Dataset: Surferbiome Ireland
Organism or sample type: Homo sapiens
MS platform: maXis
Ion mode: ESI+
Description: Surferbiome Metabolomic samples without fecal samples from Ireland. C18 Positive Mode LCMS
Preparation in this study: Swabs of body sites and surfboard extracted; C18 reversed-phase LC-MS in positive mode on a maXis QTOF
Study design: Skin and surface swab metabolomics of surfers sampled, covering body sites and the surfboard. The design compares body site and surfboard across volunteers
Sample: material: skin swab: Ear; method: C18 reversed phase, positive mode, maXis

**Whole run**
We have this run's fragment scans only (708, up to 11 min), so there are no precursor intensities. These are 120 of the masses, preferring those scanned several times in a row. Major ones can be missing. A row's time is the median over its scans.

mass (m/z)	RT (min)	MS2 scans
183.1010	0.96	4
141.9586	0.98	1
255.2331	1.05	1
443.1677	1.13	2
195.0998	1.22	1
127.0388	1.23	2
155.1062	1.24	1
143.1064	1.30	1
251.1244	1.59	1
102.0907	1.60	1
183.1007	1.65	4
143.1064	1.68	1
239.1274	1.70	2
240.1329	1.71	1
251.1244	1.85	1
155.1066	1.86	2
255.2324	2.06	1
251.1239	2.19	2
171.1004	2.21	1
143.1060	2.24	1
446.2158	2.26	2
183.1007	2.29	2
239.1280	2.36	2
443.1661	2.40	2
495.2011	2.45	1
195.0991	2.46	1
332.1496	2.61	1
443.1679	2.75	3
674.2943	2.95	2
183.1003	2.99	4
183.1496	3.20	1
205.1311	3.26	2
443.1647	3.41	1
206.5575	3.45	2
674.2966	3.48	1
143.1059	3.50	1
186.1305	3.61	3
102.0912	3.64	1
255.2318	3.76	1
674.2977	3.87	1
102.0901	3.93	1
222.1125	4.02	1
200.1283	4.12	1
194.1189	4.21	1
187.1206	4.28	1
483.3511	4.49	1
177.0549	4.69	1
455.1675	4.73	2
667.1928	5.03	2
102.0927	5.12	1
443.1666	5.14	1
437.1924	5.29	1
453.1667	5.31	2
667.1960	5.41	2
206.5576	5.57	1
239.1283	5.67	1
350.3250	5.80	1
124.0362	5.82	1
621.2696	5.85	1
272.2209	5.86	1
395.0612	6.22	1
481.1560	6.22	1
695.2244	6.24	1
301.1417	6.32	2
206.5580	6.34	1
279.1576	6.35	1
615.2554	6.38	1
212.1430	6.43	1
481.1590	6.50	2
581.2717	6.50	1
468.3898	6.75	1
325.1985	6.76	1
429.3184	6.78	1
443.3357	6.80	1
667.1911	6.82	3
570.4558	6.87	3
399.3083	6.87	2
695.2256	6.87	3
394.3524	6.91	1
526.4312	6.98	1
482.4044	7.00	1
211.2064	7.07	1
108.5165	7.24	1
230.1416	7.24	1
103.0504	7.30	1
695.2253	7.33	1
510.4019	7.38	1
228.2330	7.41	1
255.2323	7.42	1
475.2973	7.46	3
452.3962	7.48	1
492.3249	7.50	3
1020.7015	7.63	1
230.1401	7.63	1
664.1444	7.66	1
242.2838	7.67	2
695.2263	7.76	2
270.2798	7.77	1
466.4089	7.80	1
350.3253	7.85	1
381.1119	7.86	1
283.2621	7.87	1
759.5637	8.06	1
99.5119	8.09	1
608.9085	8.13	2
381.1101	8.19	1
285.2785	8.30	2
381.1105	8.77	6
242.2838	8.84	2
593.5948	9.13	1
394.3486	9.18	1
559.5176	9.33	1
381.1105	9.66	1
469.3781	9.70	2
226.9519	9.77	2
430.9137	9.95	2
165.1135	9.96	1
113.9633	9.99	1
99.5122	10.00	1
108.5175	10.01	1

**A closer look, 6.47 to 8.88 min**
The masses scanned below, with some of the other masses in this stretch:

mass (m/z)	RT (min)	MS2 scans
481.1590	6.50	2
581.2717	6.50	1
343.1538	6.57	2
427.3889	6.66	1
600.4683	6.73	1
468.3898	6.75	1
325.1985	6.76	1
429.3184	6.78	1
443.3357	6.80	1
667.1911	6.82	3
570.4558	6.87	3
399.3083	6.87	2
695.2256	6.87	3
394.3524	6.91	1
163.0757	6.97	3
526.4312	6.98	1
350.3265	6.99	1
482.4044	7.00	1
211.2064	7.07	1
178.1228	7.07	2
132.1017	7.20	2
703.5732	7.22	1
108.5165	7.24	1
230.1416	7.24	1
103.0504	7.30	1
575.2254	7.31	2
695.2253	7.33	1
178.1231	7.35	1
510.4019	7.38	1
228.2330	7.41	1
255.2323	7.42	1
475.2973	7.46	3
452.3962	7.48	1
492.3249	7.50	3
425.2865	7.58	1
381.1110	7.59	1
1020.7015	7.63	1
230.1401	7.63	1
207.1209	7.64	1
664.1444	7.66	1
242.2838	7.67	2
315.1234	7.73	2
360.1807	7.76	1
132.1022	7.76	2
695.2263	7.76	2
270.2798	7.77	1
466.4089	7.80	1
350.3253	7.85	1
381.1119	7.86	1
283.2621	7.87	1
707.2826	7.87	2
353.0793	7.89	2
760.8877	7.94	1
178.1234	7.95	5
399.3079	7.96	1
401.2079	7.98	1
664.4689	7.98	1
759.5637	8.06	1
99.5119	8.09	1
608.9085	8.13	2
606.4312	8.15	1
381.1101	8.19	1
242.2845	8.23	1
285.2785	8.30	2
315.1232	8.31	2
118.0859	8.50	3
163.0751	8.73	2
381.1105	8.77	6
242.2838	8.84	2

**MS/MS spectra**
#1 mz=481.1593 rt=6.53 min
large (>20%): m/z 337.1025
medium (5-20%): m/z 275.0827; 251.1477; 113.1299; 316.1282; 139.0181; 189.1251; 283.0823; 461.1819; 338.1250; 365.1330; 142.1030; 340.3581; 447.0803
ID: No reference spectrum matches. Ranked ion formulas (unconfirmed): C23H26N2NaO8+ 0.13.

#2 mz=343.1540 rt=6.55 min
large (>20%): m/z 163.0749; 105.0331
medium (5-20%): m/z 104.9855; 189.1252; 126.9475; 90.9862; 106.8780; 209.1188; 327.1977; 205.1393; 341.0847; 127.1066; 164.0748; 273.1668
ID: [M+H]+ of C20H22O5; probably Di(propylene glycol) dibenzoate, CC(COCC(C)OC(=O)c1ccccc1)OC(=O)c1ccccc1 or a near isomer. (p = 0.74). Likely class: Benzene and substituted derivatives.
Fragment ions: 105.0331 = C7H5O+; 163.0749 = C10H11O2+
Ranked candidates for C20H22O5 [M+H]+: Di(propylene glycol) dibenzoate, CC(COCC(C)OC(=O)c1ccccc1)OC(=O)c1ccccc1: 43%; 3-(3-benzoyloxypropoxy)propyl benzoate, O=C(OCCCOCCCOC(=O)c1ccccc1)c1ccccc1: 8%; 2-(2-benzoyloxypropoxy)propyl benzoate, CC(COC(=O)c1ccccc1)OCC(C)OC(=O)c1ccccc1: 8%; something else: 41%

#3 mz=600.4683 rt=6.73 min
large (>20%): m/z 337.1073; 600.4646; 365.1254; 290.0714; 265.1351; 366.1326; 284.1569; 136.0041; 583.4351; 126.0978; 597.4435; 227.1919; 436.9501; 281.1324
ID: Ion formula probably C30H66NO10+. Much of the strong signal is not assigned to this ion.

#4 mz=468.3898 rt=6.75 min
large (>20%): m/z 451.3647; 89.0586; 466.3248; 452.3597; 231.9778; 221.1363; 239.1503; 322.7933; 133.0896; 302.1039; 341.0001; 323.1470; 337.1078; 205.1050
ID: Ion formula probably C24H54NO7+. Much of the strong signal is not assigned to this ion.

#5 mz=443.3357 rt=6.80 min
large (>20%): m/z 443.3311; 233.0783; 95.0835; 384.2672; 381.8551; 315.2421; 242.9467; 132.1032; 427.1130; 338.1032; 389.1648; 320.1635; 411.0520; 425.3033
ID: Ion formula probably C23H48NaO6+. This ion alone may not settle the call. Much of the strong signal is not assigned to this ion.

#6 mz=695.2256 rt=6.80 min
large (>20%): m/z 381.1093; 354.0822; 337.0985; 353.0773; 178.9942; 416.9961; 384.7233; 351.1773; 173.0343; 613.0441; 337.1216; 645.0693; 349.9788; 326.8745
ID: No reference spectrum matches. Ranked ion formulas (unconfirmed): C26H39N4O18+ 0.08.

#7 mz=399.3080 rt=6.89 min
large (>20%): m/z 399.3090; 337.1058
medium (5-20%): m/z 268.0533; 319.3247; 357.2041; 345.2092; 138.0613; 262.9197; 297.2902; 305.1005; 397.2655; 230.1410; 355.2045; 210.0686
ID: Ion formula probably C21H44NaO5+. This ion alone may not settle the call. Much of the strong signal is not assigned to this ion.

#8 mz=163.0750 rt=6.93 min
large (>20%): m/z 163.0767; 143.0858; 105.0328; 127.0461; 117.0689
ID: Ion formula probably C10H11O2+. A better scan would help confirm this.

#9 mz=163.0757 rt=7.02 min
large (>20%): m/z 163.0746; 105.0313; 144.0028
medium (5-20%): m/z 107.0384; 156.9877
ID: The ion is C10H11O2+. A better scan would help confirm this.

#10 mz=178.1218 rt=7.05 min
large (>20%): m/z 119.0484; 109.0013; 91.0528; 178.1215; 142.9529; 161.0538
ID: Ion formula probably C11H16NO+. A better scan would help confirm this.

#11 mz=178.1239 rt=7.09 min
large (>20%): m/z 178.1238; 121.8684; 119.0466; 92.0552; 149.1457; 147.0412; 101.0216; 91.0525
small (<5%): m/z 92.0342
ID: Ion formula probably C11H16NO+. A better scan would help confirm this. Much of the strong signal is not assigned to this ion.

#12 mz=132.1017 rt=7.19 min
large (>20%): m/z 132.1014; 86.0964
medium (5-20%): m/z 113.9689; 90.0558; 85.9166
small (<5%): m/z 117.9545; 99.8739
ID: Ion C6H14NO2+, likely [M+H]+ of C6H13NO2; structure open. (p = 0.97). Likely class: Carboxylic acids and derivatives.
Fragment ions: 86.0964 = C5H12N+ loss of CH2O2; 90.0558 = C3H8NO2+ loss of C3H6; 132.1014 = precursor
Ranked candidates for C6H13NO2 [M+H]+: Leucine, CC(C)CC(N)C(=O)O: 24%; 2-(propylamino)propanoic acid, CCCNC(C)C(=O)O: 4%; 2-(propan-2-ylamino)propanoic acid, CC(C)NC(C)C(=O)O: 4%; something else: 68%

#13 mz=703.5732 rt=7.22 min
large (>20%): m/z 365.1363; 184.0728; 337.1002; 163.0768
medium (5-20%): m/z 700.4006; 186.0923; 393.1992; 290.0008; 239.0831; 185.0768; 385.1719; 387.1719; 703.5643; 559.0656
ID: Level 3: SM 34:1;O2 | C39H79N2O6P | [M+H]+. Only the total of carbons and double bonds is known.
Fragment ions: 184.0728 = C5H15NO4P+; 186.0923 = C12H12NO+; 239.0831 = C12H16O3P+

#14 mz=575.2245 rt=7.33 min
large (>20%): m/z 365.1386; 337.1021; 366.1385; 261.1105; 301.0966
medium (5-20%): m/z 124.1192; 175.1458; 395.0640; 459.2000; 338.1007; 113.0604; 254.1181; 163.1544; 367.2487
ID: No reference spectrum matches. Formula: undetermined. Small ions: 163.1544 C6H19N4O+, 113.0604 C6H9O2+.

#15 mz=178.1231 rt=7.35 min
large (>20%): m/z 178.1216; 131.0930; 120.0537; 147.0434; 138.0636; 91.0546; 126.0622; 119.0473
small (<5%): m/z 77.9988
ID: Ion formula probably C11H16NO+. The call may need more than this one scan. Much of the strong signal is not assigned to this ion.

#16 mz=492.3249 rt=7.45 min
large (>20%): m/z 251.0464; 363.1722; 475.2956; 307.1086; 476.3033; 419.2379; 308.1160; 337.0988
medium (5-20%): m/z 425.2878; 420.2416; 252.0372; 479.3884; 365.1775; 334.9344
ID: Ion formula probably C28H47NO4P+. (p = 0.54).
Fragment ions: 251.0464 = C12H12O4P+; 307.1086 = C16H20O4P+; 308.1160 = C16H21O4P+•; 363.1722 = C20H28O4P+; 420.2416 = C24H37O4P+•; 475.2956 = C28H44O4P+ loss of NH3; 476.3033 = C28H45O4P+•

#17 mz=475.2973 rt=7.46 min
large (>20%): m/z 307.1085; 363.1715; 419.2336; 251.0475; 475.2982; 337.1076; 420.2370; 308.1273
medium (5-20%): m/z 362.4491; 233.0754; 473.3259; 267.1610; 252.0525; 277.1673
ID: Ion formula probably C28H44O4P+.

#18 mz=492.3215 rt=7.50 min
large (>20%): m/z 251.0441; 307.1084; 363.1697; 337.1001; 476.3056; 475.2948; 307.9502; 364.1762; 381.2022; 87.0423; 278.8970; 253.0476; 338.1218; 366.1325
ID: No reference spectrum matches. Ranked ion formulas (unconfirmed): C30H42N3O3+ 0.32. Precursor loses NH3 to 475.2948.

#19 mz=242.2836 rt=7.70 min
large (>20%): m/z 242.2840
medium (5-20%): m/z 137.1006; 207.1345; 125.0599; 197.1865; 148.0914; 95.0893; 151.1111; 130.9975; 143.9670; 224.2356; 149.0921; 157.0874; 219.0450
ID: Ion formula probably C16H36N+. A better scan would help confirm this.

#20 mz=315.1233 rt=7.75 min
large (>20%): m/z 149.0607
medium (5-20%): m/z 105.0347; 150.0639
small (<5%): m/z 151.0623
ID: Ion C18H19O5+, likely [M+H]+ of C18H18O5; structure open. A better scan would help confirm this. (p = 0.88).
Fragment ions: 149.0607 = C9H9O2+
Ranked candidates for C18H18O5 [M+H]+: Diethylene glycol dibenzoate, O=C(OCCOCCOC(=O)c1ccccc1)c1ccccc1: 35%; something else: 65%

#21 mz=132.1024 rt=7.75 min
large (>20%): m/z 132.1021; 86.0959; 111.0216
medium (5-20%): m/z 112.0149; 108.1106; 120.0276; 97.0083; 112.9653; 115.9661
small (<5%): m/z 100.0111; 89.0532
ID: [M+H]+ of C6H13NO2; a weak lead is Leucine, CC(C)CC(N)C(=O)O or something close to it.

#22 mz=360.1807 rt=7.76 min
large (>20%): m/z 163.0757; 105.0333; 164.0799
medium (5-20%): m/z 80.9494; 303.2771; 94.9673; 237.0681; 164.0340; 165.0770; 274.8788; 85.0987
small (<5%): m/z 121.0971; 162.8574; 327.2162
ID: The ion is C20H26NO5+. (p = 0.95).
Fragment ions: 105.0333 = C7H5O+; 163.0757 = C10H11O2+; 164.0340 = C8H6NO3+

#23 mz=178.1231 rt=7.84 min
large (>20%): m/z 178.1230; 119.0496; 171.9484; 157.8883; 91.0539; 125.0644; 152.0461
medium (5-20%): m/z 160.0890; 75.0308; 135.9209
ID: Ion formula probably C11H16NO+.

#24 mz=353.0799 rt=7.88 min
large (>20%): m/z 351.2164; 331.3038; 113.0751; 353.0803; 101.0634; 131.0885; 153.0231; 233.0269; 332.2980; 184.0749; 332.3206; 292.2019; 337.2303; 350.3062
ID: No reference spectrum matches. Formula: undetermined.

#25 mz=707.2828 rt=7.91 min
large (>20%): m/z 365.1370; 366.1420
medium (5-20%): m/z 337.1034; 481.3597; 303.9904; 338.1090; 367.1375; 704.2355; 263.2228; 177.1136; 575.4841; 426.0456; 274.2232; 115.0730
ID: [2M+Na]+ of C20H22O5; best candidate, uncertain: Di(propylene glycol) dibenzoate, CC(COCC(C)OC(=O)c1ccccc1)OC(=O)c1ccccc1. This ion alone may not settle the call. (p = 0.51).
Fragment ions: 263.2228 = C14H31O4+; 337.1034 = C18H18NaO5+

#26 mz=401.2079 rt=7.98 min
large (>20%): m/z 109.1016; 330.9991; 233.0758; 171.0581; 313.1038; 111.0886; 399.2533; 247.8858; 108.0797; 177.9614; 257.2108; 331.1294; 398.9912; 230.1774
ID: Ion formula probably C22H29N2O5+. Much of the strong signal is not assigned to this ion.

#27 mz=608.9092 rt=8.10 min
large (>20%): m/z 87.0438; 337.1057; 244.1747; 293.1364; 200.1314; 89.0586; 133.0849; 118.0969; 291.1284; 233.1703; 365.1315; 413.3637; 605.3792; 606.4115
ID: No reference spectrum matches. Formula: undetermined. Small ions: 118.0969 C4H12N3O+, 87.0438 C4H7O2+.

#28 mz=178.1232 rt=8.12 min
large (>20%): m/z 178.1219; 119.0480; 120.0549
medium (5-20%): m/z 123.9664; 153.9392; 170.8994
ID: The ion is C11H16NO+. A better scan would help confirm this.

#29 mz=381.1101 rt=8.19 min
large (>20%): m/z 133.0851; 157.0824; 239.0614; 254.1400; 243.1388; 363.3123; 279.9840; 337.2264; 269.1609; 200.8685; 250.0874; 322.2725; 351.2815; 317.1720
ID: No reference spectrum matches. Ranked ion formulas (unconfirmed): C15H20F3N2O4S+ 0.98. If right, neutral C15H19F3N2O4S, [M+H]+. Assuming C15H20F3N2O4S+: assigned ions: 254.1400 C13H20NO4+, 243.1388 C13H20FO3+, 157.0824 C9H11F2+.

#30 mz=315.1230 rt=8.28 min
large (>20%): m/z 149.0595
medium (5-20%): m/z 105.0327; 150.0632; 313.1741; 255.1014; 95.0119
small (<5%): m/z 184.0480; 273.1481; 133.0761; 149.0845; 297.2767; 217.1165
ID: Likely Diethylene glycol dibenzoate, O=C(OCCOCCOC(=O)c1ccccc1)c1ccccc1 (C18H18O5, [M+H]+). A better scan would help confirm this. (p = 0.87).
Fragment ions: 95.0119 = C5H3O2+; 105.0327 = C7H5O+ benzoyl; 149.0595 = C9H9O2+ (piece *CCOC(=O)c1ccccc1); 255.1014 = C16H15O3+ loss of C2H4O2
Ranked candidates for C18H18O5 [M+H]+: Diethylene glycol dibenzoate, O=C(OCCOCCOC(=O)c1ccccc1)c1ccccc1: 87%; something else: 13%

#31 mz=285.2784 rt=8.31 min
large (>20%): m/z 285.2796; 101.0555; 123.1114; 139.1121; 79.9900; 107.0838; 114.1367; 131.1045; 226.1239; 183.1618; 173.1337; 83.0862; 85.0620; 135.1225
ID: The ion is C18H37O2+. A better scan would help confirm this. Much of the strong signal is not assigned to this ion.

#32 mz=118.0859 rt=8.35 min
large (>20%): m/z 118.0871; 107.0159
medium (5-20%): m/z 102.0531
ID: Ion formula probably C5H12NO2+. A better scan would help confirm this.

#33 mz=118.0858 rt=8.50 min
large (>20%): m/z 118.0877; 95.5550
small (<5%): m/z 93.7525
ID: Ion formula probably C5H12NO2+. A better scan would help confirm this.

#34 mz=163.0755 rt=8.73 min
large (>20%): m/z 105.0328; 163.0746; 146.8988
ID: Ion C10H11O2+, likely [M+H]+ of C10H10O2; structure open. A better scan would help confirm this. (p = 0.79).
Fragment ions: 105.0328 = C7H5O+ loss of C3H6O; 163.0746 = precursor
Ranked candidates for C10H10O2 [M+H]+: Benzoylacetone, CC(=O)CC(=O)c1ccccc1: 28%; Allyl benzoate, C=CCOC(=O)c1ccccc1: 8%; [6-(2-methoxyethenyl)cyclohexa-2,4-dien-1-ylidene]methanone, COC=CC1C=CC=CC1=C=O: 5%; something else: 59%

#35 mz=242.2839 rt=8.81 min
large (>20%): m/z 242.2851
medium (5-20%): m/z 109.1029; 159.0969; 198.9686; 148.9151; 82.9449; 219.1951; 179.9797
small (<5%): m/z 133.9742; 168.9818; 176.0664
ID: Ion formula probably C16H36N+.

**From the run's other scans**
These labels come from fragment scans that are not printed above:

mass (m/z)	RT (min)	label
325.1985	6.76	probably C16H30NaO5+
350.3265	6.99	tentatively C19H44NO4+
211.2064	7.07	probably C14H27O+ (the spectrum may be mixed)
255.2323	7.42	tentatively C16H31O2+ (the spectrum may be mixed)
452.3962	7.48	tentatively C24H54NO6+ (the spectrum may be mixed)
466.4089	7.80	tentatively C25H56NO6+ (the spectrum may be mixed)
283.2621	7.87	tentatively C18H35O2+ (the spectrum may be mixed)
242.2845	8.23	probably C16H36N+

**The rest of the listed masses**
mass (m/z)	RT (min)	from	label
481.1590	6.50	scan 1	not assigned
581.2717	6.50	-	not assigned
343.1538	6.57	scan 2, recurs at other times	likely Di(propylene glycol) dibenzoate or an isomer, C20H22O5 [M+H]+, usually a lab contaminant (perhaps background, or a peak's tail)
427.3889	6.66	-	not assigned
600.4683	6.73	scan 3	tentatively C30H66NO10+ (the spectrum may be mixed)
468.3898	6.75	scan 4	tentatively C24H54NO7+ (the spectrum may be mixed)
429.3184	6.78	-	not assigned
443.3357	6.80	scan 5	tentatively C23H48NaO6+ (the spectrum may be mixed)
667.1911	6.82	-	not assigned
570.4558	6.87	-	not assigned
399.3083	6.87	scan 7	tentatively C21H44NaO5+ (the spectrum may be mixed)
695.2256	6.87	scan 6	not assigned
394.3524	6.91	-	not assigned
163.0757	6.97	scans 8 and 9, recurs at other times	tentatively C10H11O2+ (perhaps background, or a peak's tail)
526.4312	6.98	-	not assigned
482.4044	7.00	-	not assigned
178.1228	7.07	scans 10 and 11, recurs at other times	tentatively C11H16NO+ (perhaps background, or a peak's tail)
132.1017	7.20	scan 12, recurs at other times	probably C6H13NO2 [M+H]+ (perhaps background, or a peak's tail)
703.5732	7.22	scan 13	SM 34:1;O2, C39H79N2O6P [M+H]+
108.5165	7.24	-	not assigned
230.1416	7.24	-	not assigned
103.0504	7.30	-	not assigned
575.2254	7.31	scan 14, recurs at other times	not assigned (perhaps background, or a peak's tail)
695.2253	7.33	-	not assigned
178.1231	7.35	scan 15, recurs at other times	tentatively C11H16NO+ (the spectrum may be mixed) (perhaps background, or a peak's tail)
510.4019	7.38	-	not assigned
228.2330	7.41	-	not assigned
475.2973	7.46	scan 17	tentatively C28H44O4P+
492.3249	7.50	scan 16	tentatively C28H47NO4P+
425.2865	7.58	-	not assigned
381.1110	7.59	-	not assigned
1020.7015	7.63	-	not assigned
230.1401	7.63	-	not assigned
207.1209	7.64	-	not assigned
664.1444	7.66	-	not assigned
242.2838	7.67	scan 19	tentatively C16H36N+
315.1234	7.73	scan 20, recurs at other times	probably C18H18O5 [M+H]+ (perhaps background, or a peak's tail)
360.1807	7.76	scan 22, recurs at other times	C20H26NO5+ (perhaps background, or a peak's tail)
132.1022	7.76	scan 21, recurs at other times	tentatively Leucine or an isomer, C6H13NO2 [M+H]+ (perhaps background, or a peak's tail)
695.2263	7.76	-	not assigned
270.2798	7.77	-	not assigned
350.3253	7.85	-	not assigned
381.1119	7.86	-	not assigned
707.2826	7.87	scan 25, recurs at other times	tentatively Di(propylene glycol) dibenzoate, C20H22O5 [2M+Na]+, usually a lab contaminant (perhaps background, or a peak's tail)
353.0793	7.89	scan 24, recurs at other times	not assigned (perhaps background, or a peak's tail)
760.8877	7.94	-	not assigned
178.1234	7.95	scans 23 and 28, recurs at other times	tentatively C11H16NO+ (perhaps background, or a peak's tail)
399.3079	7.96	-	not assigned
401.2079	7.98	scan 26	tentatively C22H29N2O5+ (the spectrum may be mixed)
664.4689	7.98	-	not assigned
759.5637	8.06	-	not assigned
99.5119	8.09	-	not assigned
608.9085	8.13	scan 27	not assigned
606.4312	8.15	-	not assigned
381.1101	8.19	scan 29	not assigned
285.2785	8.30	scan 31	probably C18H37O2+ (the spectrum may be mixed)
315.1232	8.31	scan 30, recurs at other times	likely Diethylene glycol dibenzoate, C18H18O5 [M+H]+, usually a lab contaminant (perhaps background, or a peak's tail)
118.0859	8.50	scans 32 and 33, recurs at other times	tentatively C5H12NO2+ (perhaps background, or a peak's tail)
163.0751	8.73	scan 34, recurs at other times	probably C10H10O2 [M+H]+ (perhaps background, or a peak's tail)
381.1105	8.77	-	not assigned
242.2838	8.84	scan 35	tentatively C16H36N+